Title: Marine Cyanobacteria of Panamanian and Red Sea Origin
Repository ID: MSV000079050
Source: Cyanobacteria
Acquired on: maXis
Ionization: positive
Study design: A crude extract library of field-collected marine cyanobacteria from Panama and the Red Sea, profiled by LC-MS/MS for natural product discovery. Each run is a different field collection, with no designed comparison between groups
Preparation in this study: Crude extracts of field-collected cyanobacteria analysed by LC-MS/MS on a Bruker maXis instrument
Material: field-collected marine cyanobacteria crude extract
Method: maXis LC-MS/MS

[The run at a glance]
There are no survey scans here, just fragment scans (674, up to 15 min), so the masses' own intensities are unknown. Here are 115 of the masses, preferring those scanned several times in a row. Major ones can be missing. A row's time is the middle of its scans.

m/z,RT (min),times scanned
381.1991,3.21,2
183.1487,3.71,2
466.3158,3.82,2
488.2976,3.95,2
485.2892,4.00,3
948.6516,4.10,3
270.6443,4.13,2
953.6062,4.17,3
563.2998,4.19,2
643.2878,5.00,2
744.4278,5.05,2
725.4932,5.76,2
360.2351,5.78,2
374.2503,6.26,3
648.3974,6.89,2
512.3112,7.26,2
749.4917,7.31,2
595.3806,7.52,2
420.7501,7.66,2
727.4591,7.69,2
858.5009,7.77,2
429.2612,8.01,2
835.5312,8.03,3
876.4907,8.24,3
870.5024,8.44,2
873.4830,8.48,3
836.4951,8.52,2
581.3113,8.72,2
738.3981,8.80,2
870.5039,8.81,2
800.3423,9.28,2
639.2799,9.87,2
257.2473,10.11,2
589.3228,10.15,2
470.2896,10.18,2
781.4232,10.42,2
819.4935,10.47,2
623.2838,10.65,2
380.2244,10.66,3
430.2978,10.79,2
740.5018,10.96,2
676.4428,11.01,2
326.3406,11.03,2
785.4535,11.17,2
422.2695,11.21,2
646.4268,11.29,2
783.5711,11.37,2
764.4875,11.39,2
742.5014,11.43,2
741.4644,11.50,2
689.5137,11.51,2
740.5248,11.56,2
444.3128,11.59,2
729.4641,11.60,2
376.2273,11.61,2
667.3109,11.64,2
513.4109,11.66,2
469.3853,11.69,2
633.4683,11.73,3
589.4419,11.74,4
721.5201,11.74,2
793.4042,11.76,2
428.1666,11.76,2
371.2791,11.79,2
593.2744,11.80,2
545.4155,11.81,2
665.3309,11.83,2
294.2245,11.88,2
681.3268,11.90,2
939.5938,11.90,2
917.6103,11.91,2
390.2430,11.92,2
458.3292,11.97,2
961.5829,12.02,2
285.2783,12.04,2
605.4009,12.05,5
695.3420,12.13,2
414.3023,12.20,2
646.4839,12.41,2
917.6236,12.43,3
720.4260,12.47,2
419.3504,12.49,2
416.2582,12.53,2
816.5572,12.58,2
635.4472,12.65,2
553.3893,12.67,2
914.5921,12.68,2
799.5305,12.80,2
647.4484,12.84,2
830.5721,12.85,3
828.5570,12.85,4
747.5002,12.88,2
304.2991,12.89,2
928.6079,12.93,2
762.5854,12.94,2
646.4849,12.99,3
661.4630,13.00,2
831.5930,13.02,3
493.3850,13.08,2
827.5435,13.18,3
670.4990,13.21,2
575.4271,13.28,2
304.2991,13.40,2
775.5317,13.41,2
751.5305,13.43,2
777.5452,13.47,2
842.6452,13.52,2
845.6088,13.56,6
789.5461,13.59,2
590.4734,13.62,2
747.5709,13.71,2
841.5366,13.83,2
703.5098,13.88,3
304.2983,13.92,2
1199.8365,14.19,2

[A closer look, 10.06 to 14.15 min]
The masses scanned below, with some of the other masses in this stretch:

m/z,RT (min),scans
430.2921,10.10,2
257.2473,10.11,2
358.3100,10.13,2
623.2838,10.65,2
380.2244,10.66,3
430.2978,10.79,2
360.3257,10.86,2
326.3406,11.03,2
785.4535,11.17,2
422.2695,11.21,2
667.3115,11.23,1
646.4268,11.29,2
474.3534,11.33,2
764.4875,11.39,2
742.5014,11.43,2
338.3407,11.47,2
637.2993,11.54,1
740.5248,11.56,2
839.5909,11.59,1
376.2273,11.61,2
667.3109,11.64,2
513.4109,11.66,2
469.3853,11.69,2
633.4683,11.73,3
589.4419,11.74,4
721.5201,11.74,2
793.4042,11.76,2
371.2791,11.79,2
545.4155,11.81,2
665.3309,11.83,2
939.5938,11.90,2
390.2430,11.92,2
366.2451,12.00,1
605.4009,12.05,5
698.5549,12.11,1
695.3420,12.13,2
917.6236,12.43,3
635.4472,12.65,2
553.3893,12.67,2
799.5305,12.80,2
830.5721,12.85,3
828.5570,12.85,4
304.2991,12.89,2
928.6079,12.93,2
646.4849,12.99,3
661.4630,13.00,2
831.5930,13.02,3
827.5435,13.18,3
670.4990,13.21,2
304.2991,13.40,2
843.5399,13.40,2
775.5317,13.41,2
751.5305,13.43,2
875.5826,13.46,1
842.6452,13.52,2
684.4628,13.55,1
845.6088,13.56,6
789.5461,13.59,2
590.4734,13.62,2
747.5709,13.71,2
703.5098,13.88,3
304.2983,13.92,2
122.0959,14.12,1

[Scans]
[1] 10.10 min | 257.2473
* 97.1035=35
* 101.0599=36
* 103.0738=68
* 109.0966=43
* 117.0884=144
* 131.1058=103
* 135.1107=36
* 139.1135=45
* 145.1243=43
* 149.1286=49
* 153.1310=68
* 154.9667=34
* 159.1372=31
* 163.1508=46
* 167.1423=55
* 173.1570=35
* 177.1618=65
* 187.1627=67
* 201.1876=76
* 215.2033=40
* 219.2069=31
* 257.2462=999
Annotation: Ion C16H33O2+, likely [M+H]+ of C16H32O2; structure open.

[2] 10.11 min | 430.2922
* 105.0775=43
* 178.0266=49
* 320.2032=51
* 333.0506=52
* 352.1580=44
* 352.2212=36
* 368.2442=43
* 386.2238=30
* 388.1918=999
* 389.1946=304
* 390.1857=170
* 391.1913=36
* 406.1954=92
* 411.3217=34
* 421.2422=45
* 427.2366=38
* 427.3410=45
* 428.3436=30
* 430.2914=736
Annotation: Tentative composition C24H41NNaO4+. This ion alone may not settle the call. Much of the strong signal is not assigned to this ion.

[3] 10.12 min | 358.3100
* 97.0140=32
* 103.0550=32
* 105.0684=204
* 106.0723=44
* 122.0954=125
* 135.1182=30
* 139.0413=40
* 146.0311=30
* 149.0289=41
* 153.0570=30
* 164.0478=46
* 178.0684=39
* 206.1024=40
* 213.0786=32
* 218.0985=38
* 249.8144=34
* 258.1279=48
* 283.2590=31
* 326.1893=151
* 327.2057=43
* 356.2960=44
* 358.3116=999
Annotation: Tentative composition C24H40NO+.

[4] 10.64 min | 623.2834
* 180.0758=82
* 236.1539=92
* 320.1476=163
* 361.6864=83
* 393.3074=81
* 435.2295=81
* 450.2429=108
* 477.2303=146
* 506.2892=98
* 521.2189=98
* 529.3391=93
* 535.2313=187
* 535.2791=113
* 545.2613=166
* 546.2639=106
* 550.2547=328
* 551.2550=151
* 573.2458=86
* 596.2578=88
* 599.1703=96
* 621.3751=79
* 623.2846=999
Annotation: Ion C36H39N4O6+, likely [M+H]+ of C36H38N4O6; structure open. (p = 0.91). Likely class: Tetrapyrroles and derivatives. This scan alone may not settle the call.
Peak assignments:
  623.2846: C36H39N4O6+ precursor
  573.2458: C35H33N4O4+
  551.2550: C34H35N2O5+ loss of C2H4N2O
  550.2547: C35H36NO5+ loss of CH3N3O
  535.2313: C32H31N4O4+ loss of C4H8O2
  521.2189: C31H29N4O4+
  477.2303: C30H29N4O2+
  320.1476: C17H22NO5+
  180.0758: C8H10N3O2+

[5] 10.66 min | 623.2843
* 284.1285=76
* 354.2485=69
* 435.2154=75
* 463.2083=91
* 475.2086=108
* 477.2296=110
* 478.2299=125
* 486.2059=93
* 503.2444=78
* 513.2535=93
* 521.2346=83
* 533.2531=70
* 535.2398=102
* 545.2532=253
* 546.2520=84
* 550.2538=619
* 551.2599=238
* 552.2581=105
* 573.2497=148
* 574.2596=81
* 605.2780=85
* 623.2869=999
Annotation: Ion C36H39N4O6+, likely [M+H]+ of C36H38N4O6; structure open. (p = 0.92). Likely class: Tetrapyrroles and derivatives.
Peak assignments:
  623.2869: C36H39N4O6+ precursor
  605.2780: C36H37N4O5+ loss of H2O
  573.2497: C35H33N4O4+
  550.2538: C35H36NO5+ loss of CH3N3O
  545.2532: C34H33N4O3+ loss of C2H6O3
  535.2398: C32H31N4O4+ loss of C4H8O2
  533.2531: C33H33N4O3+ loss of C3H6O3
  477.2296: C30H29N4O2+
  284.1285: C17H18NO3+

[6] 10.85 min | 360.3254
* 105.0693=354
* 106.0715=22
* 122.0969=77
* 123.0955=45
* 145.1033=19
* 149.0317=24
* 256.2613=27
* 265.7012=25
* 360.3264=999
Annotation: [M+H]+ of C24H41NO; probably C16 0 N-Acyl 2-phenylethylamine, CCCCCCCCCCCCCCCC(=O)NCCc1ccccc1 or a near isomer. (p = 0.78). Likely class: Fatty Acyls.
Peak assignments:
  360.3264: C24H42NO+ precursor
  256.2613: C16H34NO+
  122.0969: C8H12N+
  105.0693: C8H9+

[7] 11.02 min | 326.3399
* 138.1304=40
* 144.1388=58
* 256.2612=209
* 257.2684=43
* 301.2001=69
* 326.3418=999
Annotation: [M+H]+ of C21H43NO; probably amylamine-C16:0, CCCCCCCCCCCCCCCC(=O)NCCCCC or a near isomer. (p = 0.81).
Chance of each structure for C21H43NO [M+H]+:
  0.43 amylamine-C16:0, CCCCCCCCCCCCCCCC(=O)NCCCCC
  0.04 N-(3-methylbutyl)hexadecanamide, CCCCCCCCCCCCCCCC(=O)NCCC(C)C
  0.53 other
Peak assignments:
  326.3418: C21H44NO+ precursor
  256.2612: C16H34NO+ loss of C5H10
  144.1388: C8H18NO+

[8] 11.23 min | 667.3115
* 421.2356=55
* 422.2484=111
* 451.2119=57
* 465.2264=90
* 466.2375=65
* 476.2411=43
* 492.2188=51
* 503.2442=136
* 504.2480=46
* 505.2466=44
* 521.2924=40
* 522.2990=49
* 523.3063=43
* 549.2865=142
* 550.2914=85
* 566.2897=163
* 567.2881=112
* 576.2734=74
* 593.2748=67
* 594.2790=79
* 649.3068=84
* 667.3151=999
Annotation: Ion C38H43N4O7+, likely [M+H]+ of C38H42N4O7; structure open. (p = 0.90). Likely class: Tetrapyrroles and derivatives.
Chance of each structure for C38H42N4O7 [M+H]+:
  0.44 C=Cc1c(C)c2cc3nc(c4c5nc(cc6[nH]c(cc1[nH]2)c(C)c6CC)C(C)=C5C(=O)OC4(O)C(=O)OCC)C(CCC(=O)OCC)C3C
  0.06 COC(=O)CCC1=C(C)C2=NC1=CC1=NC(=Cc3[nH]c(c(=C(C)O)c3C)=CC3=NC(=C2)C(CCC(=O)OC)=C3C)C(C)=C1CCC(=O)OC
  0.04 CCOC(=O)CC(O)=c1c(C)c2[nH]c1=CC1=NC(=CC3=NC(=CC4=NC(=C2)C(C)=C4CCC(=O)OC)C(CCC(=O)OC)=C3C)C(C)=C1C
  0.46 other
Peak assignments:
  667.3151: C38H43N4O7+ precursor
  649.3068: C38H41N4O6+ loss of H2O
  594.2790: C37H40NO6+ loss of CH3N3O
  593.2748: C35H37N4O5+ loss of C3H6O2

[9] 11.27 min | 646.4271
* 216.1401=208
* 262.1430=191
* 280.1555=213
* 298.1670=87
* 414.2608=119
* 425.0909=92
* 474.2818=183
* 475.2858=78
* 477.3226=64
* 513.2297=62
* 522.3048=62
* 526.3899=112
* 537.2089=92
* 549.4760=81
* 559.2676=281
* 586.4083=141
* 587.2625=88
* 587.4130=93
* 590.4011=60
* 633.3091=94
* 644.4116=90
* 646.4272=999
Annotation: Tentative composition C35H61NNaO8+. This scan alone may not settle the call. (p = 0.73).
Peak assignments:
  646.4272: C35H61NNaO8+ precursor
  586.4083: C33H57NNaO6+ loss of C2H4O2
  474.2818: C25H41NNaO6+
  414.2608: C23H37NNaO4+
  298.1670: C15H24NO5+
  280.1555: C15H22NO4+
  216.1401: C14H18NO+

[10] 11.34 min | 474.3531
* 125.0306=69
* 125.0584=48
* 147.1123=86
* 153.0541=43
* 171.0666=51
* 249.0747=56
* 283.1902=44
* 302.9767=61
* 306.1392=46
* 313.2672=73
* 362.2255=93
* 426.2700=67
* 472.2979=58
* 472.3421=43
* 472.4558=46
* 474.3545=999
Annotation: Tentative composition C29H48NO4+. This scan alone may not settle the call.

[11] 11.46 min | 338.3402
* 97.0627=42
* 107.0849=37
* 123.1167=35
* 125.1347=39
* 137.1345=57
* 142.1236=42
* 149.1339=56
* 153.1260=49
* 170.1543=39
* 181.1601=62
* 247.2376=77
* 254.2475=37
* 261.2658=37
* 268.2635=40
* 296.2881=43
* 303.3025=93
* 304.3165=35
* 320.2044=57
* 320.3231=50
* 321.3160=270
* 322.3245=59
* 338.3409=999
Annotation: Tentatively the lipid FA 22:1 amide (C22H43NO, [M+H]+). (p = 0.56).
Peak assignments:
  338.3409: C22H44NO+ precursor
  321.3160: C22H41O+ loss of NH3
  303.3025: C22H39+ loss of H2O + NH3
  268.2635: C17H34NO+ loss of C5H10
  254.2475: C16H32NO+ loss of C6H12
  181.1601: C12H21O+
  170.1543: C10H20NO+
  153.1260: C10H17O+
  149.1339: C11H17+
  142.1236: C8H16NO+
  123.1167: C9H15+
  107.0849: C8H11+

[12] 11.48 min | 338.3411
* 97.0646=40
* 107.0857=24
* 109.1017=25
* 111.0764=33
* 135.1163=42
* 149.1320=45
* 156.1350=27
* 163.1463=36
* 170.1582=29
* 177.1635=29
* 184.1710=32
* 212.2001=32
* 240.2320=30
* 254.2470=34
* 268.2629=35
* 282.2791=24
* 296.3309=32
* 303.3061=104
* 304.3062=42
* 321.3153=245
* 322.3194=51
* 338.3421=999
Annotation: Lipid FA 22:1 amide (C22H43NO, [M+H]+); chains and positions are not fixed. (p = 0.95).
Peak assignments:
  338.3421: C22H44NO+ precursor
  321.3153: C22H41O+ loss of NH3
  303.3061: C22H39+ loss of H2O + NH3
  296.3309: C20H42N+ loss of C2H2O
  282.2791: C18H36NO+ loss of C4H8
  268.2629: C17H34NO+ loss of C5H10
  254.2470: C16H32NO+ loss of C6H12
  240.2320: C15H30NO+ loss of C7H14
  212.2001: C13H26NO+
  184.1710: C11H22NO+
  177.1635: C13H21+
  163.1463: C12H19+
  149.1320: C11H17+
  135.1163: C10H15+
  109.1017: C8H13+
  107.0857: C8H11+
  97.0646: C6H9O+

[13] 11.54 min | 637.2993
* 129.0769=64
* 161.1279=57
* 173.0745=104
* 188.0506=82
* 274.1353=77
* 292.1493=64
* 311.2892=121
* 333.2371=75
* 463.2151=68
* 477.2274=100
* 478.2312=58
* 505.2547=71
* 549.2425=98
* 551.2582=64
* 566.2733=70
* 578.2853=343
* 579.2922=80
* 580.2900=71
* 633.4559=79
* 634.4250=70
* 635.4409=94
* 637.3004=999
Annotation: Tentative composition C35H42N4NaO6+. (p = 0.53).
Peak assignments:
  637.3004: C35H42N4NaO6+ precursor
  161.1279: C7H17N2O2+
  129.0769: C4H9N4O+

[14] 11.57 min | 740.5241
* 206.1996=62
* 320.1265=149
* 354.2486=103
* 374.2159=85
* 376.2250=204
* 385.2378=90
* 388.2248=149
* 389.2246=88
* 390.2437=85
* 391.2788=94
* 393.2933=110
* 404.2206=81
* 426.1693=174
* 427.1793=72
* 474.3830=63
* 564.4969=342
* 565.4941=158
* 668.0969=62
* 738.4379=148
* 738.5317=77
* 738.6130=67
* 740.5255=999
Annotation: Tentative composition C39H76NNaO8P+. This ion alone may not settle the call. (p = 0.59)

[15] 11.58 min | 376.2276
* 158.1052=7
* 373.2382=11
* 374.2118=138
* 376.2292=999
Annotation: Tentative composition C25H30NO2+.

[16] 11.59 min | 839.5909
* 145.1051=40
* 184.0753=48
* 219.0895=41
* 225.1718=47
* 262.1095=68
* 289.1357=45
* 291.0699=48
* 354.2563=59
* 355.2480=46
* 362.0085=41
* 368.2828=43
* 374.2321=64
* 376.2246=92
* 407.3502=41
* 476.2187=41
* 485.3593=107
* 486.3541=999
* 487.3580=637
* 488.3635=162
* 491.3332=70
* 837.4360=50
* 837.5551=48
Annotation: Ion C46H84N2O9P+, likely [M+NH4]+ of C46H80NO9P; structure open. (p = 0.74).
Peak assignments:
  262.1095: C14H16NO4+

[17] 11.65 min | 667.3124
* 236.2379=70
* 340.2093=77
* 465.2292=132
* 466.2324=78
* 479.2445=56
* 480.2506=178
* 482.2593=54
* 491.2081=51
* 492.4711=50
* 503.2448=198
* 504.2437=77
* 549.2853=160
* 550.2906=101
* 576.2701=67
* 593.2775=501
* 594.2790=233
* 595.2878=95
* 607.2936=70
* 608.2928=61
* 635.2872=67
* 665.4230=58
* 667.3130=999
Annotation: Ion C38H43N4O7+, likely [M+H]+ of C38H42N4O7; structure open. (p = 0.81). Likely class: Tetrapyrroles and derivatives.
Chance of each structure for C38H42N4O7 [M+H]+:
  0.22 COC(=O)CCC1=C(C)c2cc3[nH]c(cc4nc(cc5[nH]c(cc1n2)c(C)c5CCC(=O)OC)C(CCC(=O)OC)=C4C)c(C)c3C(C)=O
  0.05 C=Cc1c2[nH]c(c1C)C=C1N=C(C(=C(O)C(=O)OC)C3=NC(=CC4=NC(=C2)C(C)=C4CC)C(C)=C3C(=O)OC)C(CCC(=O)OCC)C1C
  0.04 CCC1=C(C)C2=NC1=CC1=C(C)C3=C(O)C(C)(C(=O)OC)C(=C4NC(=CC5=NC(=C2)C(CC(=O)OC)=C5C)C(C)C4CCC(=O)OC)C3=N1
  0.69 other
Peak assignments:
  667.3130: C38H43N4O7+ precursor
  635.2872: C37H39N4O6+ loss of CH4O
  607.2936: C36H39N4O5+ loss of C2H4O2
  595.2878: C35H39N4O5+ loss of C3H4O2
  593.2775: C35H37N4O5+ loss of C3H6O2
  236.2379: C16H30N+

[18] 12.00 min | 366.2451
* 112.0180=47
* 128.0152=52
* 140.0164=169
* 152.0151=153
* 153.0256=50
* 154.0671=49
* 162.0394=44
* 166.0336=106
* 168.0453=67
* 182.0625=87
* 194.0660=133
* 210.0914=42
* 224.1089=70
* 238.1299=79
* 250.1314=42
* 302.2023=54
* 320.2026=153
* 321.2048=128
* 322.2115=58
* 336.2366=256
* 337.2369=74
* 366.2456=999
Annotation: Ion C21H33FNO3+, likely [M+H]+ of C21H32FNO3; structure open. (p = 0.88).
Chance of each structure for C21H32FNO3 [M+H]+:
  0.46 Florbenazine, COc1cc2c(cc1OCCCF)CCN1CC(CC(C)C)C(O)CC21
  0.54 other
Peak assignments:
  366.2456: C21H33FNO3+ precursor
  336.2366: C20H31FNO2+ loss of CH2O
  320.2026: C19H27FNO2+ loss of C2H6O
  224.1089: C12H15FNO2+
  210.0914: C11H13FNO2+
  182.0625: C9H9FNO2+
  154.0671: C8H9FNO+
  152.0151: C7H3FNO2+
  128.0152: C5H3FNO2+

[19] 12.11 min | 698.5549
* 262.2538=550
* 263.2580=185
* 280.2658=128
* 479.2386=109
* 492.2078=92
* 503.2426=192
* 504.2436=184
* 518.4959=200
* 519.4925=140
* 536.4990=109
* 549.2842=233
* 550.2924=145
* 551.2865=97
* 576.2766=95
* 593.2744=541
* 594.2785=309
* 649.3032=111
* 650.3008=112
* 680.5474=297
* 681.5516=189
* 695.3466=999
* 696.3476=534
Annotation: Tentative composition C40H76NO8+. Much of the strong signal is not assigned to this ion.

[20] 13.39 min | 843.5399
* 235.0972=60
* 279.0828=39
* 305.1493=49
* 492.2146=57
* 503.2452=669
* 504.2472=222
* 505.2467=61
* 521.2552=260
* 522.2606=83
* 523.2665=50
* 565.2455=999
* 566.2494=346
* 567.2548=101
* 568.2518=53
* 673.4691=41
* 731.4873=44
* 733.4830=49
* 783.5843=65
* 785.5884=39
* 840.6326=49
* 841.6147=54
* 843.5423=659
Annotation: Ion C53H71N4O5+, likely [M+H]+ of C53H70N4O5; structure open. (p = 0.72). Likely class: Tetrapyrroles and derivatives. This scan alone may not settle the call.
Chance of each structure for C53H70N4O5 [M+H]+:
  0.28 Aristophyll-C, C=Cc1c(C)c2cc3nc(c4c5[nH]c(cc6nc(cc1[nH]2)C(C)=C6CC)c(C)c5C(=O)OC4=O)C(CCC(=O)OCC=C(C)CCCC(C)CCCC(C)CCCC(C)C)C3C
  0.04 C=CC1=C(C)c2cc3[nH]c(c4c5[nH]c(cc6nc(cc1n2)C(C)=C6CC)c(C)c5C(=O)OC4=O)C(CCC(=O)OCC(C)=CCCC(C)CCCC(C)CCCC(C)CC)C3C
  0.68 other
Peak assignments:
  565.2455: C33H33N4O5+
  521.2552: C32H33N4O3+
  503.2452: C32H31N4O2+
  492.2146: C32H30NO4+
  305.1493: C16H21N2O4+

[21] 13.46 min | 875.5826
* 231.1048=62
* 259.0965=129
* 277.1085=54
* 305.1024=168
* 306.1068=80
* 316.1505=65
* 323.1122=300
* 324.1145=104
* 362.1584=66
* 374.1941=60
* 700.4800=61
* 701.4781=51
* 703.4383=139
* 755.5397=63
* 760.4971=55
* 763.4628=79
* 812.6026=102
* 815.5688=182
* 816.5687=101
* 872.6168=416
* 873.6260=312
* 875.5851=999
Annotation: Tentative composition C48H84NaO12+. (p = 0.57).
Peak assignments:
  875.5851: C48H84NaO12+ precursor
  763.4628: C40H68NaO12+
  703.4383: C38H64NaO10+
  277.1085: C15H17O5+

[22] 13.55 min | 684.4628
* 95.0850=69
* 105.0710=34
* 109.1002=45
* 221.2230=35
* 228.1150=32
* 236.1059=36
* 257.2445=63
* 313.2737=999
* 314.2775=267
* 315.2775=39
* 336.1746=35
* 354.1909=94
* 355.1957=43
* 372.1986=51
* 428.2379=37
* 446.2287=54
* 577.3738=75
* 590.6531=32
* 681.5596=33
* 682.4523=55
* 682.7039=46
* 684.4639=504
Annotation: Tentative composition C37H67NO8P+. (p = 0.58). Likely class: Glycerophospholipids.
Peak assignments:
  684.4639: C37H67NO8P+ precursor
  446.2287: C21H37NO7P+
  313.2737: C19H37O3+
  109.1002: C8H13+
  95.0850: C7H11+

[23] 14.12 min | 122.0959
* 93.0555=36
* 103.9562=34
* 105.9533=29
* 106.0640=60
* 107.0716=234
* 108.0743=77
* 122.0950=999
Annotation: Tentatively N,N-Dimethylaniline, CN(C)c1ccccc1 or a related isomer (C8H11N, [M+H]+). (p = 0.56). Likely class: Pyridines and derivatives.
Chance of each structure for C8H11N [M+H]+:
  0.28 N,N-Dimethylaniline, CN(C)c1ccccc1
  0.05 2,4,6-Trimethylpyridine, Cc1cc(C)nc(C)c1
  0.67 other
Peak assignments:
  122.0950: C8H12N+ precursor
  106.0640: C7H8N+ loss of CH4

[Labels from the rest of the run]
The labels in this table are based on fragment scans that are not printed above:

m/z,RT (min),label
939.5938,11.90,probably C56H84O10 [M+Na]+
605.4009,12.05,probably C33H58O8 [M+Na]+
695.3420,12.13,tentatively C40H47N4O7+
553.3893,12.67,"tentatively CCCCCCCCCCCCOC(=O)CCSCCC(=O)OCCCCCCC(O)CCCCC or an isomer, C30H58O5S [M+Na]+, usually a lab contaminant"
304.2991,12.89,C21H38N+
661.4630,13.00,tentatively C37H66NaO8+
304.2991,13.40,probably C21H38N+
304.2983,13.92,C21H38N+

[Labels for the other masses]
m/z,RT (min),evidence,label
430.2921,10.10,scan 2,tentatively C24H41NNaO4+ (the spectrum may be mixed)
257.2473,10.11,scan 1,probably C16H32O2 [M+H]+
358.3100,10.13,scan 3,tentatively C24H40NO+
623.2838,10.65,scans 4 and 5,probably C36H38N4O6 [M+H]+
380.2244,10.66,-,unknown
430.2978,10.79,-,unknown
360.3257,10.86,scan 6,"likely C16 0 N-Acyl 2-phenylethylamine or an isomer, C24H41NO [M+H]+"
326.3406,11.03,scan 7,"likely amylamine-C16:0 or an isomer, C21H43NO [M+H]+, usually a lab contaminant"
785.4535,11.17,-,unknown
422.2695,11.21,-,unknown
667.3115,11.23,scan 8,probably C38H42N4O7 [M+H]+
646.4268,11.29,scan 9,tentatively C35H61NNaO8+
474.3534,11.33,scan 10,tentatively C29H48NO4+
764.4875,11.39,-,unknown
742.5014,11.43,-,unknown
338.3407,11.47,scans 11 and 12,"FA 22:1 amide, C22H43NO [M+H]+, usually a lab contaminant"
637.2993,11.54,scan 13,tentatively C35H42N4NaO6+
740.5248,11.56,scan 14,tentatively C39H76NNaO8P+
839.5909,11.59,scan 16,probably C46H80NO9P [M+NH4]+
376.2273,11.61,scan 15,tentatively C25H30NO2+
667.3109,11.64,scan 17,probably C38H42N4O7 [M+H]+
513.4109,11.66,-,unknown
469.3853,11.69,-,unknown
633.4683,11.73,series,"likely a PEG-type polymer or detergent, one of a series 44.026 Da apart in neutral mass"
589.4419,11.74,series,"likely a PEG-type polymer or detergent, one of a series 44.026 Da apart in neutral mass"
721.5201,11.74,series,"likely a PEG-type polymer or detergent, one of a series 44.026 Da apart in neutral mass"
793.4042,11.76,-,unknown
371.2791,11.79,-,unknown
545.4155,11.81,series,"likely a PEG-type polymer or detergent, one of a series 44.026 Da apart in neutral mass"
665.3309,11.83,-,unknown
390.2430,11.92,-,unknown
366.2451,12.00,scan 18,probably C21H32FNO3 [M+H]+
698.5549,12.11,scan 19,tentatively C40H76NO8+ (the spectrum may be mixed)
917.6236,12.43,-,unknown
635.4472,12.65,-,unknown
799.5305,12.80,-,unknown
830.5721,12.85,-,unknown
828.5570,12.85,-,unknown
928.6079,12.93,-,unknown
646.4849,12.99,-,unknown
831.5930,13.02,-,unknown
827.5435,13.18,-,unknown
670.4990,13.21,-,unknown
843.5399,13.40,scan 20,probably C53H70N4O5 [M+H]+
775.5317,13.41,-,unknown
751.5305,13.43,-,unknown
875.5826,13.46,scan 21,tentatively C48H84NaO12+
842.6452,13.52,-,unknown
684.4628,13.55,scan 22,tentatively C37H67NO8P+
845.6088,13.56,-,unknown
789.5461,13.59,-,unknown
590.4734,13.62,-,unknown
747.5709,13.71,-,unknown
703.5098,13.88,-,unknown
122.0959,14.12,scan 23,"tentatively N,N-Dimethylaniline or an isomer, C8H11N [M+H]+, usually a lab contaminant"